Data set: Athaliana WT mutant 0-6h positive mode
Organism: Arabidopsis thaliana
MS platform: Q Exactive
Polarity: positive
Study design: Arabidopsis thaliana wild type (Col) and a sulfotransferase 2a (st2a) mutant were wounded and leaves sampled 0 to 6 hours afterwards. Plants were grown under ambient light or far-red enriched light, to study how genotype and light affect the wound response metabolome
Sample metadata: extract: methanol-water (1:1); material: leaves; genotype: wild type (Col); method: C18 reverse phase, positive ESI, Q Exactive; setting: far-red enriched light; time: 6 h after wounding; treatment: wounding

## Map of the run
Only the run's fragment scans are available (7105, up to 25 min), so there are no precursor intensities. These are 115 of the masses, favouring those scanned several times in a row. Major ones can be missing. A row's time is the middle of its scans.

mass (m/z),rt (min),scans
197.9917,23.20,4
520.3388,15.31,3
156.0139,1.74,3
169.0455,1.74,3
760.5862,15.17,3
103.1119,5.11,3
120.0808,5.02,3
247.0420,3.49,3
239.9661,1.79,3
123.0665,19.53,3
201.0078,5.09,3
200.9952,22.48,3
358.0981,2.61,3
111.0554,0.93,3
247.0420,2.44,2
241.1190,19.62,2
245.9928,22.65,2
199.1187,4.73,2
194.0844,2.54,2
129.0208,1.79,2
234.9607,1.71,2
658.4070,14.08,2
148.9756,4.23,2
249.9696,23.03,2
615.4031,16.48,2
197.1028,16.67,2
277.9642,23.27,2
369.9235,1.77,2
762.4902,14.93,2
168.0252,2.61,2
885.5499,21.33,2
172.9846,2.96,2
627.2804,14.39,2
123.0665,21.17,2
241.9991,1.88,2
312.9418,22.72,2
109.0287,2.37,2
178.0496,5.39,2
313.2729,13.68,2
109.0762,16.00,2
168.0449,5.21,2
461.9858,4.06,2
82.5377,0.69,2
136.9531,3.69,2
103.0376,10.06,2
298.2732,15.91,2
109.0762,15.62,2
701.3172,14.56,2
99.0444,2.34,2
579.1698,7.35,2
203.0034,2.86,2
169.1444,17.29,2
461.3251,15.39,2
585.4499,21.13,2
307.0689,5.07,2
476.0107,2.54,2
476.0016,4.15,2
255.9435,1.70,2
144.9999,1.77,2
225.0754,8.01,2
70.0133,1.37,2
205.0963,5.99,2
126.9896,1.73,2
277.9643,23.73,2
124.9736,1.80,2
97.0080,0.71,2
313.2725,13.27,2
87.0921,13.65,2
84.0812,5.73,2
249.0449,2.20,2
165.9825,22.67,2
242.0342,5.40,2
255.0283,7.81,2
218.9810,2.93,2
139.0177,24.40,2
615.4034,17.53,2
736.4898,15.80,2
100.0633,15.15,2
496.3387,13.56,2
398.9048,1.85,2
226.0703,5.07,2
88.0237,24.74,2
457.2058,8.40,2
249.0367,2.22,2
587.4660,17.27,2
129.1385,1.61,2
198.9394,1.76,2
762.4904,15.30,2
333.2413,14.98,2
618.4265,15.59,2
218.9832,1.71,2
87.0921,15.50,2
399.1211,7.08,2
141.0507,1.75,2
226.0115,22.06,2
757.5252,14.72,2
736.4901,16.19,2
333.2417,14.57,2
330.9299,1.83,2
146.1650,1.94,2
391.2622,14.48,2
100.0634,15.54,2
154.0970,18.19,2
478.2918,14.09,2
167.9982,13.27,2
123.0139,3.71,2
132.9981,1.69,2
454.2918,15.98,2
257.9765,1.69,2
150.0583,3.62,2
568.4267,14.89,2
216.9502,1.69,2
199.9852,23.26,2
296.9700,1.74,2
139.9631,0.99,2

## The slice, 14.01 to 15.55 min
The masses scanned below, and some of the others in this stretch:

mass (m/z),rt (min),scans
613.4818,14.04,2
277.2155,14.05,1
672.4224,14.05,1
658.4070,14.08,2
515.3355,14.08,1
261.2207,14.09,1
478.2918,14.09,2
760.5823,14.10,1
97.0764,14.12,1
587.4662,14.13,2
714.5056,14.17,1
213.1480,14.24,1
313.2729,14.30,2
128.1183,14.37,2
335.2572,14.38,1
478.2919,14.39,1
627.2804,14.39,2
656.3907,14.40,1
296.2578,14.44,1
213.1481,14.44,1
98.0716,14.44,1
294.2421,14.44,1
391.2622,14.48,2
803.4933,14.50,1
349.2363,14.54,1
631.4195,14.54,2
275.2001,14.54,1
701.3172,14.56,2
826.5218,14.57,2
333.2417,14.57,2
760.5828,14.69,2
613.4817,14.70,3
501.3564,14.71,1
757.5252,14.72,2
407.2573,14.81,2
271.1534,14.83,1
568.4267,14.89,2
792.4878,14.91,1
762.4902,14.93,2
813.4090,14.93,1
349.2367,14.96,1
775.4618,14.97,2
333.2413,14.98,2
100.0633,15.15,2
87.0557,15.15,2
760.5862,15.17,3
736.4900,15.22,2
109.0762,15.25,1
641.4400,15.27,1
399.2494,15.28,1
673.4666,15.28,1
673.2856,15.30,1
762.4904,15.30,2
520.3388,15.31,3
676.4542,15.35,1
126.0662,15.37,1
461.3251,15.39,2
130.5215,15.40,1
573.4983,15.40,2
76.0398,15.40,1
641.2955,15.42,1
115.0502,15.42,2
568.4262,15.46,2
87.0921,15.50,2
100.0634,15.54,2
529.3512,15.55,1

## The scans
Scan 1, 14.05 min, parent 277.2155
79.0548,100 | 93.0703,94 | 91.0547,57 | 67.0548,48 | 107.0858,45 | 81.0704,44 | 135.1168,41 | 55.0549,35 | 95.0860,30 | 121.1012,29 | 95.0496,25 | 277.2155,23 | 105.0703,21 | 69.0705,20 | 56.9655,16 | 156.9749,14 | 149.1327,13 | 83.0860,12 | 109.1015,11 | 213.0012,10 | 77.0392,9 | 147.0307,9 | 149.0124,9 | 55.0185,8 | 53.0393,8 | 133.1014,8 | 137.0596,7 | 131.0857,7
A weak lead: FA 18:3;O, C18H30O3, [M+H-H2O]+.
Assigned peaks: m/z 53.0393 C4H5+; m/z 55.0185 C3H3O+; m/z 55.0549 C4H7+; m/z 67.0548 C5H7+; m/z 69.0705 C5H9+; m/z 77.0392 C6H5+; m/z 79.0548 C6H7+ (C12H22O2 lost); m/z 81.0704 C6H9+ (C12H20O2 lost); m/z 83.0860 C6H11+ (C12H18O2 lost); m/z 91.0547 C7H7+ (C11H22O2 lost); m/z 93.0703 C7H9+ (C11H20O2 lost); m/z 95.0496 C6H7O+ (C12H22O lost); m/z 95.0860 C7H11+ (C11H18O2 lost); m/z 105.0703 C8H9+ (C10H20O2 lost); m/z 107.0858 C8H11+ (C10H18O2 lost); m/z 109.1015 C8H13+ (C10H16O2 lost); m/z 121.1012 C9H13+ (C9H16O2 lost); m/z 131.0857 C10H11+ (C8H18O2 lost); m/z 133.1014 C10H13+ (C8H16O2 lost); m/z 135.1168 C10H15+ (C8H14O2 lost); m/z 137.0596 C8H9O2+ (C10H20 lost); m/z 149.1327 C11H17+ (C7H12O2 lost); m/z 277.2155 precursor

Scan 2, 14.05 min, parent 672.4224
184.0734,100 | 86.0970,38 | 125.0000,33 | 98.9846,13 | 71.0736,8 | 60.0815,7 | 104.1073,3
Composition C35H63NO9P+; not identified further.
Assigned peaks: m/z 60.0815 C3H10N+; m/z 86.0970 C5H12N+; m/z 98.9846 H4O4P+; m/z 125.0000 C2H6O4P+; m/z 184.0734 C5H15NO4P+

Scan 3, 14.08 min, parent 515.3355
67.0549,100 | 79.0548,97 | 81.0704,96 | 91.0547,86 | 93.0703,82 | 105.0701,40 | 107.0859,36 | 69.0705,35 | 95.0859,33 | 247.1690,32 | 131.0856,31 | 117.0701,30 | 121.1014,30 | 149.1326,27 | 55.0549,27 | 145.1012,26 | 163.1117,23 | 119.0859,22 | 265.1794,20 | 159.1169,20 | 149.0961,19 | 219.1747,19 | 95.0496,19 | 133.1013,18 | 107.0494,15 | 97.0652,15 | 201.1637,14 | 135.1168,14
Best ion formula, uncertain: C31H47O6+.
Assigned peaks: m/z 55.0549 C4H7+; m/z 67.0549 C5H7+; m/z 69.0705 C5H9+; m/z 79.0548 C6H7+; m/z 81.0704 C6H9+; m/z 91.0547 C7H7+; m/z 93.0703 C7H9+; m/z 95.0496 C6H7O+; m/z 95.0859 C7H11+; m/z 97.0652 C6H9O+; m/z 105.0701 C8H9+; m/z 107.0494 C7H7O+; m/z 107.0859 C8H11+; m/z 117.0701 C9H9+; m/z 119.0859 C9H11+; m/z 121.1014 C9H13+; m/z 131.0856 C10H11+; m/z 133.1013 C10H13+; m/z 135.1168 C10H15+; m/z 145.1012 C11H13+; m/z 149.0961 C10H13O+; m/z 149.1326 C11H17+; m/z 159.1169 C12H15+; m/z 163.1117 C11H15O+; m/z 201.1637 C15H21+; m/z 219.1747 C15H23O+

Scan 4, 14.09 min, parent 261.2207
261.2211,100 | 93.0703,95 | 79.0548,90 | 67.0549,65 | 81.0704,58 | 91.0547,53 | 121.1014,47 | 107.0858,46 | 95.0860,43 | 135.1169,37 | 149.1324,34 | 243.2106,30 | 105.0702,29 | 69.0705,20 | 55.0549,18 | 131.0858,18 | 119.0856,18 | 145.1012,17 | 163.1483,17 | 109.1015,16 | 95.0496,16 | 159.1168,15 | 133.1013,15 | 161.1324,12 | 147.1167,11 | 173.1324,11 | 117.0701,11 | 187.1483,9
Composition C18H29O+; not identified further.
Assigned peaks: m/z 55.0549 C4H7+; m/z 67.0549 C5H7+ (C13H22O lost); m/z 69.0705 C5H9+ (C13H20O lost); m/z 79.0548 C6H7+ (C12H22O lost); m/z 81.0704 C6H9+ (C12H20O lost); m/z 91.0547 C7H7+ (C11H22O lost); m/z 93.0703 C7H9+ (C11H20O lost); m/z 95.0496 C6H7O+ (C12H22 lost); m/z 95.0860 C7H11+ (C11H18O lost); m/z 105.0702 C8H9+ (C10H20O lost); m/z 107.0858 C8H11+ (C10H18O lost); m/z 109.1015 C8H13+ (C10H16O lost); m/z 117.0701 C9H9+ (C9H20O lost); m/z 119.0856 C9H11+ (C9H18O lost); m/z 121.1014 C9H13+ (C9H16O lost); m/z 131.0858 C10H11+ (C8H18O lost); m/z 133.1013 C10H13+ (C8H16O lost); m/z 135.1169 C10H15+ (C8H14O lost); m/z 145.1012 C11H13+ (C7H16O lost); m/z 147.1167 C11H15+ (C7H14O lost); m/z 149.1324 C11H17+ (C7H12O lost); m/z 159.1168 C12H15+ (C6H14O lost); m/z 161.1324 C12H17+ (C6H12O lost); m/z 163.1483 C12H19+ (C6H10O lost); m/z 173.1324 C13H17+ (C5H12O lost); m/z 187.1483 C14H19+ (C4H10O lost); m/z 243.2106 C18H27+ (H2O lost); m/z 261.2211 precursor

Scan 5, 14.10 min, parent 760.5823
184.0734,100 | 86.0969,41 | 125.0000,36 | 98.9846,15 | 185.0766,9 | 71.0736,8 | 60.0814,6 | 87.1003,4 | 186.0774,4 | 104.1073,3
phosphatidylcholine; PC 34:1; C42H82NO8P; [M+H]+. Sum composition; the individual chains are not resolved.
Assigned peaks: m/z 60.0814 C3H10N+; m/z 86.0969 C5H12N+; m/z 98.9846 H4O4P+; m/z 125.0000 C2H6O4P+; m/z 184.0734 C5H15NO4P+

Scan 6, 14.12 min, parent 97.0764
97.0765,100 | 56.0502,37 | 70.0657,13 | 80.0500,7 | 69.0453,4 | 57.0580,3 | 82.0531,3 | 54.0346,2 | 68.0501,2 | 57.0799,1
Composition C5H9N2+; not identified further.
Assigned peaks: m/z 54.0346 C3H4N+ (C2H5N lost); m/z 56.0502 C3H6N+ (C2H3N lost); m/z 68.0501 C4H6N+ (CH3N lost); m/z 69.0453 C3H5N2+ (C2H4 lost); m/z 70.0657 C4H8N+ (HCN lost); m/z 80.0500 C5H6N+ (NH3 lost); m/z 97.0765 precursor

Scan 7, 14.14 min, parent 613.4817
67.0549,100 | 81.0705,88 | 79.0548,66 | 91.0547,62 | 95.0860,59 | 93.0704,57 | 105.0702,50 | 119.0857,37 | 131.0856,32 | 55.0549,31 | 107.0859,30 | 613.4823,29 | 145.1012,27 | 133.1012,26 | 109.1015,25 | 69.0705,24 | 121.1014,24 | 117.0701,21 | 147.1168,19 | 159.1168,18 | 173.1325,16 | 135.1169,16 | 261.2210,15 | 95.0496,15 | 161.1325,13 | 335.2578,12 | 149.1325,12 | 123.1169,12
Ion C39H65O5+, likely [M+H]+ of C39H64O5; structure open.
Assigned peaks: m/z 55.0549 C4H7+; m/z 67.0549 C5H7+; m/z 69.0705 C5H9+; m/z 79.0548 C6H7+; m/z 81.0705 C6H9+; m/z 91.0547 C7H7+; m/z 93.0704 C7H9+; m/z 95.0496 C6H7O+; m/z 95.0860 C7H11+; m/z 105.0702 C8H9+; m/z 107.0859 C8H11+; m/z 109.1015 C8H13+; m/z 117.0701 C9H9+; m/z 119.0857 C9H11+; m/z 121.1014 C9H13+; m/z 123.1169 C9H15+; m/z 131.0856 C10H11+; m/z 133.1012 C10H13+; m/z 135.1169 C10H15+; m/z 145.1012 C11H13+; m/z 147.1168 C11H15+; m/z 149.1325 C11H17+; m/z 159.1168 C12H15+; m/z 161.1325 C12H17+; m/z 173.1325 C13H17+; m/z 613.4823 precursor

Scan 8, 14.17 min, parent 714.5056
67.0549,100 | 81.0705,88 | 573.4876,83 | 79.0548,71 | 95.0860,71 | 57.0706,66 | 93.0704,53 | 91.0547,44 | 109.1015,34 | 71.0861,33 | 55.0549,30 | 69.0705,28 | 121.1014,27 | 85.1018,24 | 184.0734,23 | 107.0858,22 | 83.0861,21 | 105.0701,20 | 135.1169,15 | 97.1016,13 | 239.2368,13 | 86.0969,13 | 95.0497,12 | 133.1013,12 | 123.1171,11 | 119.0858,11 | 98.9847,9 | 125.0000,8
Composition C39H73NO8P+; not identified further.
Assigned peaks: m/z 55.0549 C4H7+; m/z 57.0706 C4H9+; m/z 67.0549 C5H7+; m/z 69.0705 C5H9+; m/z 71.0861 C5H11+; m/z 79.0548 C6H7+; m/z 81.0705 C6H9+; m/z 83.0861 C6H11+; m/z 85.1018 C6H13+; m/z 86.0969 C5H12N+; m/z 91.0547 C7H7+; m/z 93.0704 C7H9+; m/z 95.0497 C6H7O+; m/z 95.0860 C7H11+; m/z 97.1016 C7H13+; m/z 98.9847 H4O4P+; m/z 105.0701 C8H9+; m/z 107.0858 C8H11+; m/z 109.1015 C8H13+; m/z 119.0858 C9H11+; m/z 121.1014 C9H13+; m/z 123.1171 C9H15+; m/z 125.0000 C2H6O4P+; m/z 133.1013 C10H13+; m/z 135.1169 C10H15+; m/z 184.0734 C5H15NO4P+; m/z 239.2368 C16H31O+; m/z 573.4876 C37H65O4+ (C2H8NO4P lost)

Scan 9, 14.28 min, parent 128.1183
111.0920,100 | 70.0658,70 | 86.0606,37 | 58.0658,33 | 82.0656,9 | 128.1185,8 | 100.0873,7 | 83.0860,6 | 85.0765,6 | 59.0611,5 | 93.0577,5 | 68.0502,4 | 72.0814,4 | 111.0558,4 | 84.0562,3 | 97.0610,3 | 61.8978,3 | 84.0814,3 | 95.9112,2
Composition C6H14N3+; not identified further.
Possible structures for C6H13N3 [M+H]+ (probability): 3-(3-aminopropylamino)propanenitrile, N#CCCNCCCN (0.10); (2-methyl-1,4,5,6-tetrahydropyrimidin-6-yl)methanamine, CC1=NCCC(CN)N1 (0.06); other (0.84)
Assigned peaks: m/z 58.0658 C3H8N+ (C3H6N2 lost); m/z 59.0611 C2H7N2+ (C4H7N lost); m/z 68.0502 C4H6N+ (C2H8N2 lost); m/z 70.0658 C4H8N+ (C2H6N2 lost); m/z 82.0656 C5H8N+ (CH6N2 lost); m/z 85.0765 C4H9N2+ (C2H5N lost); m/z 100.0873 C4H10N3+ (C2H4 lost); m/z 111.0920 C6H11N2+ (NH3 lost); m/z 128.1185 precursor

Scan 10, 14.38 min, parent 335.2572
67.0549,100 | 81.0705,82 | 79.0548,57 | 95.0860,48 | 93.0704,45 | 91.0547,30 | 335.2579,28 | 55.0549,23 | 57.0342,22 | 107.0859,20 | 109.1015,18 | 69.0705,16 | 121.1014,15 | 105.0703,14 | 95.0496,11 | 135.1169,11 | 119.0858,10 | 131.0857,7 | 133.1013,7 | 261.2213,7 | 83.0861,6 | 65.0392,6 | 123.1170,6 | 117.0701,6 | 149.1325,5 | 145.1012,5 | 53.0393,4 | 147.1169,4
Composition C21H35O3+; not identified further.
Assigned peaks: m/z 53.0393 C4H5+; m/z 55.0549 C4H7+; m/z 57.0342 C3H5O+; m/z 65.0392 C5H5+; m/z 67.0549 C5H7+; m/z 69.0705 C5H9+; m/z 79.0548 C6H7+; m/z 81.0705 C6H9+; m/z 83.0861 C6H11+; m/z 91.0547 C7H7+; m/z 93.0704 C7H9+; m/z 95.0496 C6H7O+; m/z 95.0860 C7H11+; m/z 105.0703 C8H9+; m/z 107.0859 C8H11+; m/z 109.1015 C8H13+; m/z 117.0701 C9H9+; m/z 119.0858 C9H11+; m/z 121.1014 C9H13+; m/z 123.1170 C9H15+; m/z 131.0857 C10H11+; m/z 133.1013 C10H13+; m/z 135.1169 C10H15+; m/z 145.1012 C11H13+ (C10H22O3 lost); m/z 147.1169 C11H15+ (C10H20O3 lost); m/z 149.1325 C11H17+ (C10H18O3 lost); m/z 261.2213 C18H29O+ (C3H6O2 lost); m/z 335.2579 precursor

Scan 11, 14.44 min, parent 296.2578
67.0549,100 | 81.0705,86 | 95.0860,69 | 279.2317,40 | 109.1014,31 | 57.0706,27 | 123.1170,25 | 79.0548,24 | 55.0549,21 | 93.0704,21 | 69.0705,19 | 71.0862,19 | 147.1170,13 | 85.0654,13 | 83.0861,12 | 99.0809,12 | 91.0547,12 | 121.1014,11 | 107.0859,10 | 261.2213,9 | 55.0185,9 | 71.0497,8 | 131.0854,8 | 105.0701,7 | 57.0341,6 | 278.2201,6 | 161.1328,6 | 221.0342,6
Composition C18H34NO2+; not identified further.
Assigned peaks: m/z 55.0185 C3H3O+; m/z 55.0549 C4H7+; m/z 57.0341 C3H5O+; m/z 57.0706 C4H9+; m/z 67.0549 C5H7+; m/z 69.0705 C5H9+; m/z 71.0497 C4H7O+; m/z 71.0862 C5H11+; m/z 79.0548 C6H7+; m/z 81.0705 C6H9+; m/z 83.0861 C6H11+; m/z 85.0654 C5H9O+; m/z 91.0547 C7H7+; m/z 93.0704 C7H9+; m/z 95.0860 C7H11+; m/z 99.0809 C6H11O+ (C12H23NO lost); m/z 105.0701 C8H9+; m/z 107.0859 C8H11+ (C10H23NO2 lost); m/z 109.1014 C8H13+ (C10H21NO2 lost); m/z 121.1014 C9H13+ (C9H21NO2 lost); m/z 123.1170 C9H15+ (C9H19NO2 lost); m/z 131.0854 C10H11+; m/z 147.1170 C11H15+; m/z 161.1328 C12H17+; m/z 261.2213 C18H29O+ (H2O + NH3 lost); m/z 279.2317 C18H31O2+ (NH3 lost)

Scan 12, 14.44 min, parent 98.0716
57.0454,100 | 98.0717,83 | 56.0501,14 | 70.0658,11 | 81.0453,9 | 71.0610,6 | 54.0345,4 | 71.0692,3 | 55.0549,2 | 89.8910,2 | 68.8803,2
Composition C4H8N3+; not identified further.
Assigned peaks: m/z 56.0501 C3H6N+ (CH2N2 lost); m/z 57.0454 C2H5N2+ (C2H3N lost); m/z 71.0610 C3H7N2+ (HCN lost); m/z 81.0453 C4H5N2+ (NH3 lost); m/z 98.0717 precursor

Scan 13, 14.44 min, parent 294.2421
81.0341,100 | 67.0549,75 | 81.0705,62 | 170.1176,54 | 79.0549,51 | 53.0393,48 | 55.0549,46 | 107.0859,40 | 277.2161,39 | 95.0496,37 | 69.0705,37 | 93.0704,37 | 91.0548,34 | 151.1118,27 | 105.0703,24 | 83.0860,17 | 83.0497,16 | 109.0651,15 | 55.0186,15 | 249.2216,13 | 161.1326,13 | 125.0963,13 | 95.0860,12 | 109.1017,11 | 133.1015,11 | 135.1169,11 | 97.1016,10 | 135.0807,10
Composition C18H32NO2+; not identified further.
Assigned peaks: m/z 53.0393 C4H5+; m/z 55.0186 C3H3O+; m/z 55.0549 C4H7+; m/z 67.0549 C5H7+; m/z 69.0705 C5H9+; m/z 79.0549 C6H7+; m/z 81.0341 C5H5O+; m/z 81.0705 C6H9+; m/z 83.0497 C5H7O+; m/z 83.0860 C6H11+; m/z 91.0548 C7H7+; m/z 93.0704 C7H9+; m/z 95.0496 C6H7O+ (C12H25NO lost); m/z 95.0860 C7H11+ (C11H21NO2 lost); m/z 97.1016 C7H13+ (C11H19NO2 lost); m/z 105.0703 C8H9+ (C10H23NO2 lost); m/z 107.0859 C8H11+ (C10H21NO2 lost); m/z 109.0651 C7H9O+ (C11H23NO lost); m/z 109.1017 C8H13+ (C10H19NO2 lost); m/z 125.0963 C8H13O+ (C10H19NO lost); m/z 133.1015 C10H13+ (C8H19NO2 lost); m/z 135.0807 C9H11O+ (C9H21NO lost); m/z 135.1169 C10H15+ (C8H17NO2 lost); m/z 151.1118 C10H15O+ (C8H17NO lost); m/z 161.1326 C12H17+ (C6H15NO2 lost); m/z 170.1176 C9H16NO2+ (C9H16 lost); m/z 249.2216 C17H29O+ (CH3NO lost); m/z 277.2161 C18H29O2+ (NH3 lost)

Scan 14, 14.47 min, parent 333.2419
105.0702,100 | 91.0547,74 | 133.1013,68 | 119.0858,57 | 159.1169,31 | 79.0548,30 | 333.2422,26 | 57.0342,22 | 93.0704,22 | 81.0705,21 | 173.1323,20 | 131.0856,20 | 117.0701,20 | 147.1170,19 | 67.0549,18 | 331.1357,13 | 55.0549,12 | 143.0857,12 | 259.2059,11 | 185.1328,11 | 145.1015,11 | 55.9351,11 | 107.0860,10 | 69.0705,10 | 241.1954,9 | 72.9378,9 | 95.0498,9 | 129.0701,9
Composition C21H33O3+; not identified further.
Assigned peaks: m/z 55.0549 C4H7+; m/z 57.0342 C3H5O+; m/z 67.0549 C5H7+; m/z 69.0705 C5H9+; m/z 79.0548 C6H7+; m/z 81.0705 C6H9+; m/z 91.0547 C7H7+; m/z 93.0704 C7H9+; m/z 95.0498 C6H7O+; m/z 105.0702 C8H9+; m/z 107.0860 C8H11+; m/z 117.0701 C9H9+; m/z 119.0858 C9H11+; m/z 129.0701 C10H9+; m/z 131.0856 C10H11+; m/z 133.1013 C10H13+; m/z 143.0857 C11H11+ (C10H22O3 lost); m/z 145.1015 C11H13+ (C10H20O3 lost); m/z 147.1170 C11H15+ (C10H18O3 lost); m/z 159.1169 C12H15+ (C9H18O3 lost); m/z 173.1323 C13H17+ (C8H16O3 lost); m/z 185.1328 C14H17+ (C7H16O3 lost); m/z 241.1954 C18H25+ (C3H8O3 lost); m/z 259.2059 C18H27O+ (C3H6O2 lost); m/z 333.2422 precursor

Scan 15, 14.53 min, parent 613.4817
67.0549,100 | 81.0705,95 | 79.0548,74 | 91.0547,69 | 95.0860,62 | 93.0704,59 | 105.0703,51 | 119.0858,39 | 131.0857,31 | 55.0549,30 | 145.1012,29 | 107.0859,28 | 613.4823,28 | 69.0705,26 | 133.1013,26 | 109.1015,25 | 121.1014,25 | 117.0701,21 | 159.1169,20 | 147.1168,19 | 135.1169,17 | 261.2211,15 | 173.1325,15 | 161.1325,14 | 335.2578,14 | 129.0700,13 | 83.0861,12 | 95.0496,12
Ion C39H65O5+, likely [M+H]+ of C39H64O5; structure open.
Assigned peaks: m/z 55.0549 C4H7+; m/z 67.0549 C5H7+; m/z 69.0705 C5H9+; m/z 79.0548 C6H7+; m/z 81.0705 C6H9+; m/z 83.0861 C6H11+; m/z 91.0547 C7H7+; m/z 93.0704 C7H9+; m/z 95.0496 C6H7O+; m/z 95.0860 C7H11+; m/z 105.0703 C8H9+; m/z 107.0859 C8H11+; m/z 109.1015 C8H13+; m/z 117.0701 C9H9+; m/z 119.0858 C9H11+; m/z 121.1014 C9H13+; m/z 129.0700 C10H9+; m/z 131.0857 C10H11+; m/z 133.1013 C10H13+; m/z 135.1169 C10H15+; m/z 145.1012 C11H13+; m/z 147.1168 C11H15+; m/z 159.1169 C12H15+; m/z 161.1325 C12H17+; m/z 173.1325 C13H17+; m/z 261.2211 C18H29O+; m/z 613.4823 precursor

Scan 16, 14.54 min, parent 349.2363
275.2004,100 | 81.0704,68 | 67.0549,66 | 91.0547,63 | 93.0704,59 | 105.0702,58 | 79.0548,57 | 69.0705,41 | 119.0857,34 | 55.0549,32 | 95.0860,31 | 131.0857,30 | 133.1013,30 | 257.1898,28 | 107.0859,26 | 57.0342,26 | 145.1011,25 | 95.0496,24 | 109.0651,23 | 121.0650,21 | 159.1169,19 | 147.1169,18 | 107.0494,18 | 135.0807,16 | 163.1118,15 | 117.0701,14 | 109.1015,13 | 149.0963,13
Composition C21H33O4+; not identified further.
Possible structures for C21H34O5 [M+H-H2O]+ (probability): CCC=CCC1C(=O)C=CC1CCCCCCCC(=O)OCC(O)CO (0.21); other (0.79)
Assigned peaks: m/z 55.0549 C4H7+; m/z 57.0342 C3H5O+; m/z 67.0549 C5H7+; m/z 69.0705 C5H9+; m/z 79.0548 C6H7+; m/z 81.0704 C6H9+; m/z 91.0547 C7H7+; m/z 93.0704 C7H9+; m/z 95.0496 C6H7O+; m/z 95.0860 C7H11+; m/z 105.0702 C8H9+; m/z 107.0494 C7H7O+; m/z 107.0859 C8H11+; m/z 109.0651 C7H9O+; m/z 109.1015 C8H13+; m/z 117.0701 C9H9+; m/z 119.0857 C9H11+; m/z 121.0650 C8H9O+; m/z 131.0857 C10H11+; m/z 133.1013 C10H13+; m/z 135.0807 C9H11O+; m/z 145.1011 C11H13+; m/z 147.1169 C11H15+; m/z 149.0963 C10H13O+; m/z 159.1169 C12H15+ (C9H18O4 lost); m/z 163.1118 C11H15O+ (C10H18O3 lost); m/z 275.2004 C18H27O2+ (C3H6O2 lost)

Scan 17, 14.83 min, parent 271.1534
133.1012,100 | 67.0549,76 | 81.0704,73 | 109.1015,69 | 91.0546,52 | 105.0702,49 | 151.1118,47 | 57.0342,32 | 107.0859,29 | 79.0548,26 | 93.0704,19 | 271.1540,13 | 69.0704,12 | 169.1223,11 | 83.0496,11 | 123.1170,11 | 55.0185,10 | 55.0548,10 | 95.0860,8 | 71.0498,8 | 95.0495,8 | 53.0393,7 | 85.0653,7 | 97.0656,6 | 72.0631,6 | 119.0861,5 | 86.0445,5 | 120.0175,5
Best ion formula, uncertain: C14H23O5+.
Assigned peaks: m/z 53.0393 C4H5+; m/z 55.0185 C3H3O+; m/z 55.0548 C4H7+; m/z 57.0342 C3H5O+; m/z 67.0549 C5H7+; m/z 69.0704 C5H9+; m/z 71.0498 C4H7O+; m/z 79.0548 C6H7+ (C8H16O5 lost); m/z 81.0704 C6H9+ (C8H14O5 lost); m/z 83.0496 C5H7O+ (C9H16O4 lost); m/z 85.0653 C5H9O+ (C9H14O4 lost); m/z 91.0546 C7H7+ (C7H16O5 lost); m/z 93.0704 C7H9+ (C7H14O5 lost); m/z 95.0495 C6H7O+ (C8H16O4 lost); m/z 95.0860 C7H11+ (C7H12O5 lost); m/z 97.0656 C6H9O+ (C8H14O4 lost); m/z 105.0702 C8H9+ (C6H14O5 lost); m/z 107.0859 C8H11+ (C6H12O5 lost); m/z 109.1015 C8H13+ (C6H10O5 lost); m/z 119.0861 C9H11+ (C5H12O5 lost); m/z 123.1170 C9H15+ (C5H8O5 lost); m/z 133.1012 C10H13+ (C4H10O5 lost); m/z 151.1118 C10H15O+ (C4H8O4 lost); m/z 169.1223 C10H17O2+ (C4H6O3 lost); m/z 271.1540 precursor

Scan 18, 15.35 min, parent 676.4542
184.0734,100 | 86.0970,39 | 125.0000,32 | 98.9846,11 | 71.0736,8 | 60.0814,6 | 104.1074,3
Best ion formula, uncertain: C35H67NO9P+.
Assigned peaks: m/z 60.0814 C3H10N+; m/z 86.0970 C5H12N+; m/z 98.9846 H4O4P+; m/z 125.0000 C2H6O4P+; m/z 184.0734 C5H15NO4P+

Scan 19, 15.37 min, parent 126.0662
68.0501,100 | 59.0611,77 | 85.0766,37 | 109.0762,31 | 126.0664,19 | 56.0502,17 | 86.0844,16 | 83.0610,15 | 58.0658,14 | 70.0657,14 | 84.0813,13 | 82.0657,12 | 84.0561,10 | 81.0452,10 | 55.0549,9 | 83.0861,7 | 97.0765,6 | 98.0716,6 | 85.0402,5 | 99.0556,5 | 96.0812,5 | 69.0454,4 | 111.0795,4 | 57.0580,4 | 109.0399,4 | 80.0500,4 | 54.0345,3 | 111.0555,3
Ion C5H8N3O+, likely [M+H]+ of C5H7N3O; structure open.
Assigned peaks: m/z 55.0549 C4H7+ (CHN3O lost); m/z 56.0502 C3H6N+ (C2H2N2O lost); m/z 58.0658 C3H8N+ (C2N2O lost); m/z 59.0611 C2H7N2+ (C3HNO lost); m/z 68.0501 C4H6N+ (CH2N2O lost); m/z 69.0454 C3H5N2+ (C2H3NO lost); m/z 70.0657 C4H8N+ (CN2O lost); m/z 81.0452 C4H5N2+ (CH3NO lost); m/z 83.0610 C4H7N2+ (HNCO lost); m/z 84.0561 C3H6N3+ (C2H2O lost); m/z 85.0402 C3H5N2O+ (C2H3N lost); m/z 98.0716 C4H8N3+ (CO lost); m/z 99.0556 C4H7N2O+ (HCN lost); m/z 126.0664 precursor

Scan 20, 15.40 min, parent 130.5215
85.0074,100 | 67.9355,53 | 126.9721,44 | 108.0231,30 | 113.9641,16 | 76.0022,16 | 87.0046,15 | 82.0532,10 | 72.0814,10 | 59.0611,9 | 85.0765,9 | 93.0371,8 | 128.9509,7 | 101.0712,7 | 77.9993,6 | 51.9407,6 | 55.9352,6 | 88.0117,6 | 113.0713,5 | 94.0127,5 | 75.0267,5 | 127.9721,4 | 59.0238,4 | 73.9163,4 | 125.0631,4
Unknown.

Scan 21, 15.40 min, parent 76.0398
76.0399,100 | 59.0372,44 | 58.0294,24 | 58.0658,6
Best ion formula, uncertain: C2H6NO2+.
Possible structures for C2H5NO2 [M+H]+ (probability): N,N-dihydroxyethenamine, C=CN(O)O (0.11); Glycine, NCC(=O)O (0.08); Nitroethane, CC[N+](=O)[O-] (0.06); 2-hydroxyacetamide, NC(=O)CO (0.05); Acetohydroxamic acid, CC(=O)NO (0.04); other (0.66)
Assigned peaks: m/z 58.0294 C2H4NO+ (H2O lost); m/z 76.0399 precursor

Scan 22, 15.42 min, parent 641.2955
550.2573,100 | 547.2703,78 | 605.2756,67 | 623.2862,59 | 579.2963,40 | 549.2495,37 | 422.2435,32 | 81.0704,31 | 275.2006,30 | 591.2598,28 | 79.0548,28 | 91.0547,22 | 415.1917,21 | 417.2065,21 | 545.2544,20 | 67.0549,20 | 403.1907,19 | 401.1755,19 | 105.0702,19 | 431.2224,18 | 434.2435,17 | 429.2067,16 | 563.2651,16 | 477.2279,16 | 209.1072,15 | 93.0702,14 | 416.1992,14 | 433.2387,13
Best ion formula, uncertain: C36H41N4O7+.
Assigned peaks: m/z 67.0549 C5H7+; m/z 79.0548 C6H7+; m/z 81.0704 C6H9+; m/z 91.0547 C7H7+; m/z 93.0702 C7H9+; m/z 105.0702 C8H9+; m/z 209.1072 C14H13N2+; m/z 275.2006 C18H27O2+; m/z 401.1755 C26H25O4+; m/z 403.1907 C26H27O4+; m/z 416.1992 C25H26N3O3+; m/z 417.2065 C27H29O4+; m/z 422.2435 C25H32N3O3+; m/z 429.2067 C28H29O4+; m/z 431.2224 C28H31O4+; m/z 434.2435 C23H34N2O6+•; m/z 477.2279 C29H33O6+ (C7H8N4O lost); m/z 550.2573 C30H36N3O7+ (C6H5N lost); m/z 605.2756 C36H37N4O5+ (2 H2O lost); m/z 623.2862 C36H39N4O6+ (H2O lost)

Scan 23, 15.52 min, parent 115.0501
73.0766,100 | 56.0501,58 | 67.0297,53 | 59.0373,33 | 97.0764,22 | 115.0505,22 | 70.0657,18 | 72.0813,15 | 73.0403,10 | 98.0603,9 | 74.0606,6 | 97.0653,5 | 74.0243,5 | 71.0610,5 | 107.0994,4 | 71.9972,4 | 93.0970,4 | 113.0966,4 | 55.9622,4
Best ion formula, uncertain: C4H7N2O2+.
Assigned peaks: m/z 56.0501 C3H6N+ (CHNO2 lost); m/z 67.0297 C3H3N2+ (CH4O2 lost); m/z 71.0610 C3H7N2+ (CO2 lost); m/z 73.0403 C2H5N2O+ (C2H2O lost); m/z 74.0243 C2H4NO2+ (C2H3N lost); m/z 115.0505 precursor

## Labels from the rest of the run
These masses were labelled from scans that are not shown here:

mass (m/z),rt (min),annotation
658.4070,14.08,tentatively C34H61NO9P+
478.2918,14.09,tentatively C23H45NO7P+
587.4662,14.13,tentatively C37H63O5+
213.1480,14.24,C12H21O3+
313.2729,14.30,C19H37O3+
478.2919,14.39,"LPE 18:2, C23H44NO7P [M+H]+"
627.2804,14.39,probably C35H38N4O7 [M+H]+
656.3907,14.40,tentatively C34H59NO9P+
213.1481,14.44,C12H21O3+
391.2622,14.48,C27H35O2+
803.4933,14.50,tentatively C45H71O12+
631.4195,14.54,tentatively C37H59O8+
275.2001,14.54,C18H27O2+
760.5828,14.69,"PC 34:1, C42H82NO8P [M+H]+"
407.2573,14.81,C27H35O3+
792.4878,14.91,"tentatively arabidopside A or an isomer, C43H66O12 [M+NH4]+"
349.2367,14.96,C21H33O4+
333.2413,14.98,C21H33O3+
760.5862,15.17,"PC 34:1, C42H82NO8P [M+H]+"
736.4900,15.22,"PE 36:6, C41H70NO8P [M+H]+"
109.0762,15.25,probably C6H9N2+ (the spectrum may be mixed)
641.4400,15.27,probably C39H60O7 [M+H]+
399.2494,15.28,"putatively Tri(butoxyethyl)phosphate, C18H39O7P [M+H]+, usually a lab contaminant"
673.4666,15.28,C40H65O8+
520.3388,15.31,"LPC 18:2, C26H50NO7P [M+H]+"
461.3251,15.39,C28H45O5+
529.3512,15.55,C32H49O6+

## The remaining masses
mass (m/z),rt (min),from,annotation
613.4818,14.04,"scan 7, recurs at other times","probably C39H64O5 [M+H]+ (perhaps background, or a peak's tail)"
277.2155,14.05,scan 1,"tentatively FA 18:3;O, C18H30O3 [M+H-H2O]+"
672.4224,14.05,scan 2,C35H63NO9P+
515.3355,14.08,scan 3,tentatively C31H47O6+
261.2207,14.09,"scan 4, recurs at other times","C18H29O+ (perhaps background, or a peak's tail)"
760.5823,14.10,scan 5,"PC 34:1, C42H82NO8P [M+H]+"
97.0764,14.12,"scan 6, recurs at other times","C5H9N2+ (perhaps background, or a peak's tail)"
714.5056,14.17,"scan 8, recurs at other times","C39H73NO8P+ (perhaps background, or a peak's tail)"
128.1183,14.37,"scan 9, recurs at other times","C6H14N3+ (perhaps background, or a peak's tail)"
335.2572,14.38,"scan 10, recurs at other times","C21H35O3+ (perhaps background, or a peak's tail)"
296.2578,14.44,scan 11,C18H34NO2+
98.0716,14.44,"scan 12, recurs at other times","C4H8N3+ (perhaps background, or a peak's tail)"
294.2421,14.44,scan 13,C18H32NO2+
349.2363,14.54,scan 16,C21H33O4+
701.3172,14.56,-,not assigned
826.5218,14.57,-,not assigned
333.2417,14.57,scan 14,C21H33O3+
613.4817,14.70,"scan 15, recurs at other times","probably C39H64O5 [M+H]+ (perhaps background, or a peak's tail)"
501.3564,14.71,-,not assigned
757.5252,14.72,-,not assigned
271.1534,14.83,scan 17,tentatively C14H23O5+
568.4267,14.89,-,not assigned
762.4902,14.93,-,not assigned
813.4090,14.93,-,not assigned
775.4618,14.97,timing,probably [M+H]+ of the molecule that gives 792.4878 (tentatively arabidopside A or an isomer)
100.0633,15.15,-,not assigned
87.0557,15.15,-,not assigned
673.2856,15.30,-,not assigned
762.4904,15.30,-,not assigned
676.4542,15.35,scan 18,tentatively C35H67NO9P+
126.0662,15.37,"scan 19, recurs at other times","probably C5H7N3O [M+H]+ (perhaps background, or a peak's tail)"
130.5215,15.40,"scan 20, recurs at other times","not assigned (perhaps background, or a peak's tail)"
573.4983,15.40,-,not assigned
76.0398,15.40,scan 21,tentatively C2H6NO2+
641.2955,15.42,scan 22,tentatively C36H41N4O7+
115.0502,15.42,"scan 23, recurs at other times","tentatively C4H7N2O2+ (perhaps background, or a peak's tail)"
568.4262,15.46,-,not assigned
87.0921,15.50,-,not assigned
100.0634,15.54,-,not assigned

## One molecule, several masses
- At 14.91 min, 2 masses probably come from one molecule, tentatively arabidopside A or an isomer (C43H66O12): 792.4878 [M+NH4]+ and 775.4618 [M+H]+.